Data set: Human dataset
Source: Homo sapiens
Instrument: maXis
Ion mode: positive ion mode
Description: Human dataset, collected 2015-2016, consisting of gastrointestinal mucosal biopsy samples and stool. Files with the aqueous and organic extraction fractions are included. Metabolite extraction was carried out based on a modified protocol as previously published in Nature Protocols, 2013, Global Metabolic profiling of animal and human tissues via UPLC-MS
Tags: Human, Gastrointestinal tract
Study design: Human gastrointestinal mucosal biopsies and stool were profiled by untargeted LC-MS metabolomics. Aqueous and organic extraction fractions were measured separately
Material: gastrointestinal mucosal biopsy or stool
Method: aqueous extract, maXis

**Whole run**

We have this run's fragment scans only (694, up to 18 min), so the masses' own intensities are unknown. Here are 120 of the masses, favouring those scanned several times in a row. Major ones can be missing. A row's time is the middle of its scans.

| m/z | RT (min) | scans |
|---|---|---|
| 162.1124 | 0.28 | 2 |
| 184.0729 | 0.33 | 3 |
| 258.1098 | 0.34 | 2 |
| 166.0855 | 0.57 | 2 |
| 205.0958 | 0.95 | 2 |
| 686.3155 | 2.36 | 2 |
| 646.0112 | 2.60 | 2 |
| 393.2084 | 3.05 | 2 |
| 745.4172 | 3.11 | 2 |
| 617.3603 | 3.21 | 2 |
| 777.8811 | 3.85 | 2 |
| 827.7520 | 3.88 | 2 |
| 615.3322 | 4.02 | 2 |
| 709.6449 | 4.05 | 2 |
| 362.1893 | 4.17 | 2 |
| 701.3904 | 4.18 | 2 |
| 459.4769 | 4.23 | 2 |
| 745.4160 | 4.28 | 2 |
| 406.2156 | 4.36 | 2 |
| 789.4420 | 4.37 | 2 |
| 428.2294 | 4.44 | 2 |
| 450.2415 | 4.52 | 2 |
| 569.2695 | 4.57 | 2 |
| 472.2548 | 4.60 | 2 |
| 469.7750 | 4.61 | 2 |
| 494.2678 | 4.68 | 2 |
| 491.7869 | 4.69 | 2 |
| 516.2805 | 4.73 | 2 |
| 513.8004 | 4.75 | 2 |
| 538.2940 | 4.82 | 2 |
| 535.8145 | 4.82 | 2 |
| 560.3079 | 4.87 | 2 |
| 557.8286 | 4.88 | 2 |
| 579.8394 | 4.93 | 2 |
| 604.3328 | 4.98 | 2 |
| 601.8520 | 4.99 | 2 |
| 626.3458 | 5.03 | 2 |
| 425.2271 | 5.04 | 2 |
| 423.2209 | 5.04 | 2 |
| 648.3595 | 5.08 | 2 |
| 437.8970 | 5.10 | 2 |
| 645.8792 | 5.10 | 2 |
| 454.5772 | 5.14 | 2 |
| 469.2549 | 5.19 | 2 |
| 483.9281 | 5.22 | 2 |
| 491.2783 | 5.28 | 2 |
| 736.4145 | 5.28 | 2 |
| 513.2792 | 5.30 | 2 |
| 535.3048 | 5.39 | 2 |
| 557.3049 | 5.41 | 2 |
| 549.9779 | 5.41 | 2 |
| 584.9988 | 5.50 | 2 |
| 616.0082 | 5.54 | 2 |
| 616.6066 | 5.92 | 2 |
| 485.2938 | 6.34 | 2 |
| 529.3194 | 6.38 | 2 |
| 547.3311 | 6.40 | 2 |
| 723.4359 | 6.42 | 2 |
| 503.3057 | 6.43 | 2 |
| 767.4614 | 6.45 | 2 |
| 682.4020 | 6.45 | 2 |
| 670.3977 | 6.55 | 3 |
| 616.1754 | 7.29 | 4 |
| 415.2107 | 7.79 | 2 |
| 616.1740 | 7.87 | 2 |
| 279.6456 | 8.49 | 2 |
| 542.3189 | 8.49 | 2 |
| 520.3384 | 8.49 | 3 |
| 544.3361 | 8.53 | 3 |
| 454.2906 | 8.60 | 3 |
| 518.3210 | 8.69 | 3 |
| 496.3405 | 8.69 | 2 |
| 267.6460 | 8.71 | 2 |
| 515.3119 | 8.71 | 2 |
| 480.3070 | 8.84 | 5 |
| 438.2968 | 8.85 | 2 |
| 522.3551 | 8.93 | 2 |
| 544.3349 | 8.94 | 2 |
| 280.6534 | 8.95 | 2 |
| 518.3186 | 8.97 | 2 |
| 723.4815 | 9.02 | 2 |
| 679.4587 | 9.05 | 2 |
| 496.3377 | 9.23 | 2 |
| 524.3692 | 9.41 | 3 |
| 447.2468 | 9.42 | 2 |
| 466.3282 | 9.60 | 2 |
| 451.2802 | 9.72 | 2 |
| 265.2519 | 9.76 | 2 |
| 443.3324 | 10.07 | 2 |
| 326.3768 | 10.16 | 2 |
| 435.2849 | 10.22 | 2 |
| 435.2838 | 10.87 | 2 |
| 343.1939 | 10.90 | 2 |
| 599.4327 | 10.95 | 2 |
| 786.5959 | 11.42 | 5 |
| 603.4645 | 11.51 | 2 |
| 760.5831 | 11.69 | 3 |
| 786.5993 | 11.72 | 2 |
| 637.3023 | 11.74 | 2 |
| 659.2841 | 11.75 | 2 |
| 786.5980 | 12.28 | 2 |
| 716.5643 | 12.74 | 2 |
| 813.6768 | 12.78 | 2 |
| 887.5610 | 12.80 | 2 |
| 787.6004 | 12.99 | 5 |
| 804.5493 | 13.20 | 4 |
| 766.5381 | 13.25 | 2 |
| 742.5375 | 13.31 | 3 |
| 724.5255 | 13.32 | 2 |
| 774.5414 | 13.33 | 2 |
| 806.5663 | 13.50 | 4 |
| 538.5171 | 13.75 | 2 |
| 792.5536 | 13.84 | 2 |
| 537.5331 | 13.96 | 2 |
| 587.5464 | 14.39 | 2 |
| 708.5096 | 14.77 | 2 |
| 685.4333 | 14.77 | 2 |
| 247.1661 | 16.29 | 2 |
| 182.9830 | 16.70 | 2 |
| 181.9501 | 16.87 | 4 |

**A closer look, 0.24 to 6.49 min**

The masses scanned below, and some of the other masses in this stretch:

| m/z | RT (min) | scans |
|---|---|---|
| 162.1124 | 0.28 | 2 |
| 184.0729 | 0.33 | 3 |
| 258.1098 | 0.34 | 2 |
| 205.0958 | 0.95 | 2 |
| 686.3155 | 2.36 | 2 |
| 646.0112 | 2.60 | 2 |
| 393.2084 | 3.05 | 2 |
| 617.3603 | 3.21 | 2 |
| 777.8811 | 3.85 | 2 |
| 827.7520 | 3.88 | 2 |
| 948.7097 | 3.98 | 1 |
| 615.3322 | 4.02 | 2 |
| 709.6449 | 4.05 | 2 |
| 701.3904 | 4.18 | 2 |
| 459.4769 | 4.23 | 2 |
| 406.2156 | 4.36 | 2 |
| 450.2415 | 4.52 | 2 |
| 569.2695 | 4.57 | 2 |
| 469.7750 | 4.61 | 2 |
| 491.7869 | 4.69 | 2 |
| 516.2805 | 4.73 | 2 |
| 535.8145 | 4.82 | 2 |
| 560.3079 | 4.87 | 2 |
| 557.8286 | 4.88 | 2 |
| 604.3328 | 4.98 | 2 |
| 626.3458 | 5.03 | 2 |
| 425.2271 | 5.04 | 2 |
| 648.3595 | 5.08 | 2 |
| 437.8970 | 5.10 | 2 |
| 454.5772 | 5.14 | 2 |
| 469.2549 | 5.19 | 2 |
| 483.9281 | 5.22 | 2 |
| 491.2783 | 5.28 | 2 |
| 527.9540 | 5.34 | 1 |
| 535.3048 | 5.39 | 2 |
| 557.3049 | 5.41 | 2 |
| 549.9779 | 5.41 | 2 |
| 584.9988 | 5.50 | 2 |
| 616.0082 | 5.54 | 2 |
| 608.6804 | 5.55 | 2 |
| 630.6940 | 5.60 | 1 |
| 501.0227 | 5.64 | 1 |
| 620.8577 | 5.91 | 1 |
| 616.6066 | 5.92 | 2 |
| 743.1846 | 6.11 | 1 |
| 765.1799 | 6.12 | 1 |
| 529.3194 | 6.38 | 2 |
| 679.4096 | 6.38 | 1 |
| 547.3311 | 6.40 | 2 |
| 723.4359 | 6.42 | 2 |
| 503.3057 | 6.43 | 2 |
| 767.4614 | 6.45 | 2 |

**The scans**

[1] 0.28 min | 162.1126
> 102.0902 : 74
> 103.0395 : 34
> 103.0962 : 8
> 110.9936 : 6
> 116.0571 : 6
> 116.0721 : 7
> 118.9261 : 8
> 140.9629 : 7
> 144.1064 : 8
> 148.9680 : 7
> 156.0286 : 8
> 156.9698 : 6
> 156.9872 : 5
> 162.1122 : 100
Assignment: Precursor loses C3H9N to 103.0395. Likely formula C7H16NO3 ([M]+, ion C7H16NO3+). A better scan would help confirm this. (p = 0.74).
Structure candidates for C7H16NO3 [M]+, most likely first: CC(=O)OC(O)C[N+](C)(C)C (in silico), p=0.12; Carnitine, C[N+](C)(C)CC(O)CC(=O)O, p=0.10; (2-hydroxy-3-methoxy-3-oxopropyl)-trimethylazanium, COC(=O)C(O)C[N+](C)(C)C, p=0.06; something else, p=0.72

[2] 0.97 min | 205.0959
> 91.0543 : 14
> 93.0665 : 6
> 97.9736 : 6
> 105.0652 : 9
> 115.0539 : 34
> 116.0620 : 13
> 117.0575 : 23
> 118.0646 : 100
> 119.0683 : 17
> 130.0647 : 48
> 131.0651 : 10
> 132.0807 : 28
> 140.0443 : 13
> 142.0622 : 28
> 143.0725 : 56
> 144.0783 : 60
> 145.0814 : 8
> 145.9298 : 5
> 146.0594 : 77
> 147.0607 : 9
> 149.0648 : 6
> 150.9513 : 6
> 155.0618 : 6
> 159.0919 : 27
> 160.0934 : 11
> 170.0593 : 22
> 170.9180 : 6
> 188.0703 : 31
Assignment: Precursor loses NH3 to 188.0703, H2O + NH3 to 170.0593, C2H5NO2 to 130.0647. Fragments: 146.0594 C9H8NO+, 130.0647 C9H8N+, 118.0646 C8H8N+. Likely Tryptophan, NC(Cc1c[nH]c2ccccc12)C(=O)O (C11H12N2O2, [M+H]+). (p = 0.71). Class: Indoles and derivatives.
Structure candidates for C11H12N2O2 [M+H]+, most likely first: Tryptophan, NC(Cc1c[nH]c2ccccc12)C(=O)O, p=0.71; something else, p=0.29

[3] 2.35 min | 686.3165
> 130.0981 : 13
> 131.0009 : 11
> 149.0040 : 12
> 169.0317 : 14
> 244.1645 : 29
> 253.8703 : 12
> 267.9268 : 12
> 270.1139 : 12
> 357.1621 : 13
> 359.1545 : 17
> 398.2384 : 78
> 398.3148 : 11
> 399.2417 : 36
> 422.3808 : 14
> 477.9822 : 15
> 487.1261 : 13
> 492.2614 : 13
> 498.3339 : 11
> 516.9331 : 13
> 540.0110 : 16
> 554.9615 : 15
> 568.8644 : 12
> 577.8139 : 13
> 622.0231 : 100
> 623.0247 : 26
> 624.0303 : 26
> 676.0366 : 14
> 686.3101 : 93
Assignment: Likely formula C29H47N7O10S ([M+H]+, ion C29H48N7O10S+). A better scan would help confirm this. (p = 0.87).
Structure candidates for C29H47N7O10S [M+H]+, most likely first: CSCCC(NC(C)=O)C(=O)NC(CC(=O)O)C(=O)N1CCCC1C(=O)NCC(=O)N1CCCC1C(=O)NC(CCCCN)C(=O)O (in silico), p=0.17; something else, p=0.83

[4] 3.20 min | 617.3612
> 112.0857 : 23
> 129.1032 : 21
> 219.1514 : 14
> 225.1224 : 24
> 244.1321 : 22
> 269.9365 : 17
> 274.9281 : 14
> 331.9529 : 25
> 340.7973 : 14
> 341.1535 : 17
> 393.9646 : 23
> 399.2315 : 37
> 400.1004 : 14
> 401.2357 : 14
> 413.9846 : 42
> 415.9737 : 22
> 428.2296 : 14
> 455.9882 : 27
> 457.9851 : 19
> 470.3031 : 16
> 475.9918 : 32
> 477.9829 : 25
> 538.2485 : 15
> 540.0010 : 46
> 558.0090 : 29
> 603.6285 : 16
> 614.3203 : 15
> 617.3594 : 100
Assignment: Ion formula probably C26H49N8O9+. A better scan would help confirm this. Some main peaks are unassigned, so the spectrum may be mixed.

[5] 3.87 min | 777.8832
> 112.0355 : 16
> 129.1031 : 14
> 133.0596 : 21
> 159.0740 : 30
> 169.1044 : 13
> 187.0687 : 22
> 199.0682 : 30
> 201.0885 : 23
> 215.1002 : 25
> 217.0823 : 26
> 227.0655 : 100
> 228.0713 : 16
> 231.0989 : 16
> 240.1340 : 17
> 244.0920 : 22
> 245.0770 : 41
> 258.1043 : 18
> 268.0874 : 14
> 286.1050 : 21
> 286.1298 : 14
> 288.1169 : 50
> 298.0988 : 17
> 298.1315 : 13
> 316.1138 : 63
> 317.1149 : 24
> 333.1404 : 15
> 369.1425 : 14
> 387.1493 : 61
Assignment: Fragments with one fitting formula: 129.1031 C6H13N2O+.

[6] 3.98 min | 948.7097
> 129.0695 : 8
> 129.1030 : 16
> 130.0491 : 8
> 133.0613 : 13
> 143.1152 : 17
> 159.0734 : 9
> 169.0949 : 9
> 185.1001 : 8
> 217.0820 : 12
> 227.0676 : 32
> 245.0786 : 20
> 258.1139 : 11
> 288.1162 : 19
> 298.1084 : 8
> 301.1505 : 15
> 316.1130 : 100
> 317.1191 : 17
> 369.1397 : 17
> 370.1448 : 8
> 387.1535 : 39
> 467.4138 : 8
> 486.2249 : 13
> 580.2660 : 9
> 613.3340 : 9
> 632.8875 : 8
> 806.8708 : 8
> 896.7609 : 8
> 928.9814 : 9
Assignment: Fragments with one fitting formula: 129.1030 C6H13N2O+, 129.0695 C10H9+.

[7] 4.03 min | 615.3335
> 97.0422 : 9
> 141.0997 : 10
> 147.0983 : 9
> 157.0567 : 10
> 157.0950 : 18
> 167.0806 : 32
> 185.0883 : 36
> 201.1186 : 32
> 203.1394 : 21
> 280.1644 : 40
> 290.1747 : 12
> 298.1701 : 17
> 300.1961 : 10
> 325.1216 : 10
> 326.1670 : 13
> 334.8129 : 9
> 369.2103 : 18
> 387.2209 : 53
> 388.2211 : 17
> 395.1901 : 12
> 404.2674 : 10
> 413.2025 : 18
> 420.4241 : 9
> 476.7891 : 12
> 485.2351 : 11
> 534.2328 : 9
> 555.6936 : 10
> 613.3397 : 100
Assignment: Likely formula C27H46N6O10 ([M+H]+, ion C27H47N6O10+). (p = 0.91)

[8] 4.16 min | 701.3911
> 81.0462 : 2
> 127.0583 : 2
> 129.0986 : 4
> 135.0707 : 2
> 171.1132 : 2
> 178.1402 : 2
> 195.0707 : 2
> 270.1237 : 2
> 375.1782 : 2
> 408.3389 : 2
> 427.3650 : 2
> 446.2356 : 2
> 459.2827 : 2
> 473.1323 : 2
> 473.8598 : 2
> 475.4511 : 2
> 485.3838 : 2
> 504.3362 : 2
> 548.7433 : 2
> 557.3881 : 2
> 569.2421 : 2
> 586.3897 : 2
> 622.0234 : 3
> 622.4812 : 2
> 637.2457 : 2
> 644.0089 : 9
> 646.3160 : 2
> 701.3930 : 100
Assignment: Ion formula probably C30H62NaO16+. This ion alone may not settle the call.

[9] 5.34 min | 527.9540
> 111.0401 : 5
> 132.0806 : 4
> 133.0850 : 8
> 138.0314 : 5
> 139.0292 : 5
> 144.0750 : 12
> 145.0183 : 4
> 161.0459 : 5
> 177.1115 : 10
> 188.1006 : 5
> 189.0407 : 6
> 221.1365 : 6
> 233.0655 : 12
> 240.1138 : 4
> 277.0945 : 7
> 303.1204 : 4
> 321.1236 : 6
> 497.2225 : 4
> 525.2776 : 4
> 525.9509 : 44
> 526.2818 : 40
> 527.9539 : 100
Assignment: Fragments with one fitting formula: 144.0750 C5H10N3O2+, 132.0806 C9H10N+.

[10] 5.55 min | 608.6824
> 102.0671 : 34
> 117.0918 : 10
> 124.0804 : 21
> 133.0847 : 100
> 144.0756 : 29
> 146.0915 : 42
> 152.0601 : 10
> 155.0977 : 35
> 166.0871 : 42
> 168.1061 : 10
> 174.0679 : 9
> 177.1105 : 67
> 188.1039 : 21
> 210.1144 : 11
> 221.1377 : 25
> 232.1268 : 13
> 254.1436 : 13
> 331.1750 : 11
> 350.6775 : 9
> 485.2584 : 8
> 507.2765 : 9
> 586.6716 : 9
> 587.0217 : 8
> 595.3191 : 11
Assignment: Fragments with one fitting formula: 144.0756 C5H10N3O2+, 117.0918 C6H13O2+.

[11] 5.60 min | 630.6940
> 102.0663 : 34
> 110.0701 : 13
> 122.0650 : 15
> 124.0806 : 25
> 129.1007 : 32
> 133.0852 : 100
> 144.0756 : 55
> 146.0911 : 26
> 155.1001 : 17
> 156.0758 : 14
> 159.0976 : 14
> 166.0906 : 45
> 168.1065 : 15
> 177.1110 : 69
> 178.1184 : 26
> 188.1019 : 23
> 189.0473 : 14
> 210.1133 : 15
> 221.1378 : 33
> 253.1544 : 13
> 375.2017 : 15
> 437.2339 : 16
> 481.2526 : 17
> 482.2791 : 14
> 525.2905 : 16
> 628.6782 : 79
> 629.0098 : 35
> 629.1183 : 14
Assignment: Fragments with one fitting formula: 146.0911 C5H12N3O2+, 144.0756 C5H10N3O2+.

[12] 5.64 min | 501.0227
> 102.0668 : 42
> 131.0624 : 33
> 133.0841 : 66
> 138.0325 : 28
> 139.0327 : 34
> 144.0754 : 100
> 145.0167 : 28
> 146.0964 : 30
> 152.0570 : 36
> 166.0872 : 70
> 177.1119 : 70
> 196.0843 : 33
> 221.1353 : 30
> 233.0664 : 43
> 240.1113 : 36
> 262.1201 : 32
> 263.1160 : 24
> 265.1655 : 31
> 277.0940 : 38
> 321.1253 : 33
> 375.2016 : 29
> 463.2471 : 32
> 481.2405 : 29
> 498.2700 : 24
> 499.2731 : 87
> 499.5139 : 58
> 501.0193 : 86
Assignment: Fragments with one fitting formula: 146.0964 C10H12N+, 144.0754 C5H10N3O2+.

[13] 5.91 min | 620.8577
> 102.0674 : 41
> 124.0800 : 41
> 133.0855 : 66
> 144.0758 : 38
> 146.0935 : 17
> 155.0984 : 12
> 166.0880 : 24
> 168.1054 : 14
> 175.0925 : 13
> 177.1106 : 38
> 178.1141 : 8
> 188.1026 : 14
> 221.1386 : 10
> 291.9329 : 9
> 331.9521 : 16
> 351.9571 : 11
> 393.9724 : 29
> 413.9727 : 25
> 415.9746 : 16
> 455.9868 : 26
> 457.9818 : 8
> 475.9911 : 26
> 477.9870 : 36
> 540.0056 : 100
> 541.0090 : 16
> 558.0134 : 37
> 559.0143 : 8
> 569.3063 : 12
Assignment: Likely inorganic or metal-containing ion. A better scan would help confirm this. (p = 0.78)

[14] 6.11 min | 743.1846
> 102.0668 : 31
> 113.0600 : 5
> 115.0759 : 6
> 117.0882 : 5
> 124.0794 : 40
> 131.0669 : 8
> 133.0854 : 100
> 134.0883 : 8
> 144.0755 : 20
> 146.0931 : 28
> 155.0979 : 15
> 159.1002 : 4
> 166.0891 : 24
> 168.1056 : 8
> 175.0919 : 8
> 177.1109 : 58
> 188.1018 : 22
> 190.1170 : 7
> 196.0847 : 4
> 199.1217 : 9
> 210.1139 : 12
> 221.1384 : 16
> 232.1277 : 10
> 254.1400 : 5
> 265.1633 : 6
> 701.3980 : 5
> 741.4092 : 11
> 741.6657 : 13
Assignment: Fragments with one fitting formula: 144.0755 C5H10N3O2+, 115.0759 C6H11O2+.

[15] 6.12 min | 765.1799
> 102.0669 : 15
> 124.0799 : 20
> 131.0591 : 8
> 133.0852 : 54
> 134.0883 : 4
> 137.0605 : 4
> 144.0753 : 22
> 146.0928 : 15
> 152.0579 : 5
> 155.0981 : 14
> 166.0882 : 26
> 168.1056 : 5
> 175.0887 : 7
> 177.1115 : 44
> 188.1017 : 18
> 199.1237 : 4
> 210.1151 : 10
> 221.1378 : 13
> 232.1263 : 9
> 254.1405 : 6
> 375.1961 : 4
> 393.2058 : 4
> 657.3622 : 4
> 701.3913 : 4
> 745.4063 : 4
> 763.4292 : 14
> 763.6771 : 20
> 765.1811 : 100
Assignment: Fragments with one fitting formula: 144.0753 C5H10N3O2+, 137.0605 C8H9O2+.

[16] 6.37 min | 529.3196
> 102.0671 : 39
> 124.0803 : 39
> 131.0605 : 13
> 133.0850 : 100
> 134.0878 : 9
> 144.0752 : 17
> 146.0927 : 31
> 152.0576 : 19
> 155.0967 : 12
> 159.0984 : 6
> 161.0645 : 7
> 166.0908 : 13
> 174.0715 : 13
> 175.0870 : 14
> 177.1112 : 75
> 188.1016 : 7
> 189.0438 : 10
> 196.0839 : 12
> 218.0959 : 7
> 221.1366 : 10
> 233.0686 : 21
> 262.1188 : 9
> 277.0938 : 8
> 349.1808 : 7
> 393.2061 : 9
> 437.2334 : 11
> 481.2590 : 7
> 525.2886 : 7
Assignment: Ion formula probably C24H49O12+. This ion alone may not settle the call. (p = 0.75)

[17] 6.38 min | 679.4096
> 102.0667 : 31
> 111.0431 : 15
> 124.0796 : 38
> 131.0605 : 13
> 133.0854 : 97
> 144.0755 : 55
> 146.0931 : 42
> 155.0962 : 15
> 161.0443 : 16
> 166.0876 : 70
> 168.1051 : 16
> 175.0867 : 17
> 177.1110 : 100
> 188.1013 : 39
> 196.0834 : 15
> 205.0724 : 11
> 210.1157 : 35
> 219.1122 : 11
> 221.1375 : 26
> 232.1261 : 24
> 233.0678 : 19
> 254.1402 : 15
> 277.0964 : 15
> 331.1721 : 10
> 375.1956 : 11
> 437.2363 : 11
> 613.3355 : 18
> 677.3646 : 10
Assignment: Ion formula probably C30H63O16+. A better scan would help confirm this.

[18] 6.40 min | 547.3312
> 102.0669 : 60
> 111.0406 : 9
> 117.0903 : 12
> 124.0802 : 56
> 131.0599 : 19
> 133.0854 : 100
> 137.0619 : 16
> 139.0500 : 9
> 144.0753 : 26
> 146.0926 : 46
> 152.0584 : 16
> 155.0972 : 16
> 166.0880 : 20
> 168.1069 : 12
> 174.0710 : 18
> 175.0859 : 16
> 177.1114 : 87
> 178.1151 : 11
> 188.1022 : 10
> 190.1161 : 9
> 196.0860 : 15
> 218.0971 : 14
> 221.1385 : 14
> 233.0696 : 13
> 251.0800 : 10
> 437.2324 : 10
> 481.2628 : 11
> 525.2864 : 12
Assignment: Assigned product ions: 221.1385 C10H21O5+, 177.1114 C8H17O4+, 133.0854 C6H13O3+, 117.0903 C6H13O2+. [M+H]+ of C24H50O13; best candidate, uncertain: dodecaethylene glycol, OCCOCCOCCOCCOCCOCCOCCOCCOCCOCCOCCOCCO. (p = 0.68).
Structure candidates for C24H50O13 [M+H]+, most likely first: dodecaethylene glycol, OCCOCCOCCOCCOCCOCCOCCOCCOCCOCCOCCOCCO, p=0.68; something else, p=0.32

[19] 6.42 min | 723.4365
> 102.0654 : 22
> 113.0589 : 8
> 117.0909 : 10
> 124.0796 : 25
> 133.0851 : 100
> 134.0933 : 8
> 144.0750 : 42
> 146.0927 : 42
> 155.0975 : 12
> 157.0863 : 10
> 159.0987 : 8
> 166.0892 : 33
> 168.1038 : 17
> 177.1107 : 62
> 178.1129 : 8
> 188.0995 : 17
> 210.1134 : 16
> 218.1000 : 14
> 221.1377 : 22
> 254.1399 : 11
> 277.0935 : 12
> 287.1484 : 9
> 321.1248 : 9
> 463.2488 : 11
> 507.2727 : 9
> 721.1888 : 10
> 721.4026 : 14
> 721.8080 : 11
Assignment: Assigned product ions: 287.1484 C14H23O6+, 221.1377 C10H21O5+, 177.1107 C8H17O4+, 157.0863 C8H13O3+, 133.0851 C6H13O3+, 117.0909 C6H13O2+. [M+H]+ of C32H66O17; probably HO-PEG16-OH, OCCOCCOCCOCCOCCOCCOCCOCCOCCOCCOCCOCCOCCOCCOCCOCCO or a near isomer.

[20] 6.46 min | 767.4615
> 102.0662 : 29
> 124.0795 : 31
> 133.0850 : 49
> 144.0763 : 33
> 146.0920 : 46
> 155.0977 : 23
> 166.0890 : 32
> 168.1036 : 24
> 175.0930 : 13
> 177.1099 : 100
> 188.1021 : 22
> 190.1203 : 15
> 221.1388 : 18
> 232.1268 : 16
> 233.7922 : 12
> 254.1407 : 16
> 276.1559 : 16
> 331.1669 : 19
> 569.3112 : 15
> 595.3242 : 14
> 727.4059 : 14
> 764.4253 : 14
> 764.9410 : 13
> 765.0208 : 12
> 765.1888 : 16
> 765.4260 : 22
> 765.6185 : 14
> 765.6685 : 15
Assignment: Assigned product ions: 331.1669 C23H23O2+, 221.1388 C10H21O5+, 133.0850 C6H13O3+. Ion formula probably C34H71O18+. Some main peaks are unassigned, so the spectrum may be mixed.

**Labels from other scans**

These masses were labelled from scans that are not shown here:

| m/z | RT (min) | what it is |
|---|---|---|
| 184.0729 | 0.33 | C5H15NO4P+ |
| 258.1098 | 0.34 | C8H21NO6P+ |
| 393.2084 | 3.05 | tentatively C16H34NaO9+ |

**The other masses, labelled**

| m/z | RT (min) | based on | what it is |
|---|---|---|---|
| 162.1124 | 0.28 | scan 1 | probably C7H16NO3 [M]+ |
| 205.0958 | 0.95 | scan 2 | likely Tryptophan, C11H12N2O2 [M+H]+ |
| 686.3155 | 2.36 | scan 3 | probably C29H47N7O10S [M+H]+ |
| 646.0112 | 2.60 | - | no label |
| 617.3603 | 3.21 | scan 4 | tentatively C26H49N8O9+ (the spectrum may be mixed) |
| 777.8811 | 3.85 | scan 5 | no label |
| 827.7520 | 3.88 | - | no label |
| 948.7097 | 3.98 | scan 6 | no label |
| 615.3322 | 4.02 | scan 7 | probably C27H46N6O10 [M+H]+ |
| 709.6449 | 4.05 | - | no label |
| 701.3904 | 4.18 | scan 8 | tentatively C30H62NaO16+, in a PEG-type series, so probably a contaminant |
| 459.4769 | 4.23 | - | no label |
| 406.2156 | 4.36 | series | likely an ethoxylated polymer, one of a series 44.026 Da apart in neutral mass |
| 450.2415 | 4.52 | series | likely an ethoxylated polymer, one of a series 44.026 Da apart in neutral mass |
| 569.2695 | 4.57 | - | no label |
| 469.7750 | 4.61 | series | likely an ethoxylated polymer, one of a series 44.026 Da apart in neutral mass |
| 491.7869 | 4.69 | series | likely an ethoxylated polymer, one of a series 44.026 Da apart in neutral mass |
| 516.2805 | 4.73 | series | likely an ethoxylated polymer, one of a series 44.026 Da apart in neutral mass |
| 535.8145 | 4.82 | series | likely an ethoxylated polymer, one of a series 44.026 Da apart in neutral mass |
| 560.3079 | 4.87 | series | likely an ethoxylated polymer, one of a series 44.026 Da apart in neutral mass |
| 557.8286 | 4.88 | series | likely an ethoxylated polymer, one of a series 44.026 Da apart in neutral mass |
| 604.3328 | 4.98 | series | likely an ethoxylated polymer, one of a series 44.026 Da apart in neutral mass |
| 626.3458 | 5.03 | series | likely an ethoxylated polymer, one of a series 44.026 Da apart in neutral mass |
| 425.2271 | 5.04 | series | likely an ethoxylated polymer, one of a series 44.026 Da apart in neutral mass |
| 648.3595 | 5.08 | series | likely an ethoxylated polymer, one of a series 44.026 Da apart in neutral mass |
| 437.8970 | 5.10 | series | likely an ethoxylated polymer, one of a series 44.026 Da apart in neutral mass |
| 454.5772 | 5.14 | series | likely an ethoxylated polymer, one of a series 44.026 Da apart in neutral mass |
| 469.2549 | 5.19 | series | likely an ethoxylated polymer, one of a series 44.026 Da apart in neutral mass |
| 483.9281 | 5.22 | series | likely an ethoxylated polymer, one of a series 44.026 Da apart in neutral mass |
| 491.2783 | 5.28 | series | likely an ethoxylated polymer, one of a series 44.026 Da apart in neutral mass |
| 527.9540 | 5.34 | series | likely an ethoxylated polymer, one of a series 44.026 Da apart in neutral mass |
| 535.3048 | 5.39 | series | likely an ethoxylated polymer, one of a series 44.026 Da apart in neutral mass |
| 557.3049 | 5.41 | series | likely an ethoxylated polymer, one of a series 44.026 Da apart in neutral mass |
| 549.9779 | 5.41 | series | likely an ethoxylated polymer, one of a series 44.026 Da apart in neutral mass |
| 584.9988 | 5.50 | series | likely an ethoxylated polymer, one of a series 44.026 Da apart in neutral mass |
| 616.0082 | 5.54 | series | likely an ethoxylated polymer, one of a series 44.026 Da apart in neutral mass |
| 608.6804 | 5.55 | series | likely an ethoxylated polymer, one of a series 44.026 Da apart in neutral mass |
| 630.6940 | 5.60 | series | likely an ethoxylated polymer, one of a series 44.026 Da apart in neutral mass |
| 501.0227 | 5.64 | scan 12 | no label |
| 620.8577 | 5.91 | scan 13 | probably an inorganic or metal-containing ion |
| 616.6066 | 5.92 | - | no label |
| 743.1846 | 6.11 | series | likely an ethoxylated polymer, one of a series 44.026 Da apart in neutral mass |
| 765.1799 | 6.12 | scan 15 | no label |
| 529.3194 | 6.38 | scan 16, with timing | probably [M+H-H2O]+ of the molecule that gives 547.3311 (tentatively dodecaethylene glycol), usually a lab contaminant |
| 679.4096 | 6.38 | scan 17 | tentatively C30H63O16+ |
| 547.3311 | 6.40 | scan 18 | tentatively dodecaethylene glycol, C24H50O13 [M+H]+, usually a lab contaminant |
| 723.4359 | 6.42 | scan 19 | likely HO-PEG16-OH or an isomer, C32H66O17 [M+H]+, usually a lab contaminant |
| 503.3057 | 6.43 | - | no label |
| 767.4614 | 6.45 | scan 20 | tentatively C34H71O18+ (the spectrum may be mixed) |

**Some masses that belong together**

- At 6.40 min, 2 masses probably come from one molecule, tentatively dodecaethylene glycol (C24H50O13), usually a lab contaminant: 547.3311 [M+H]+ and 529.3194 [M+H-H2O]+.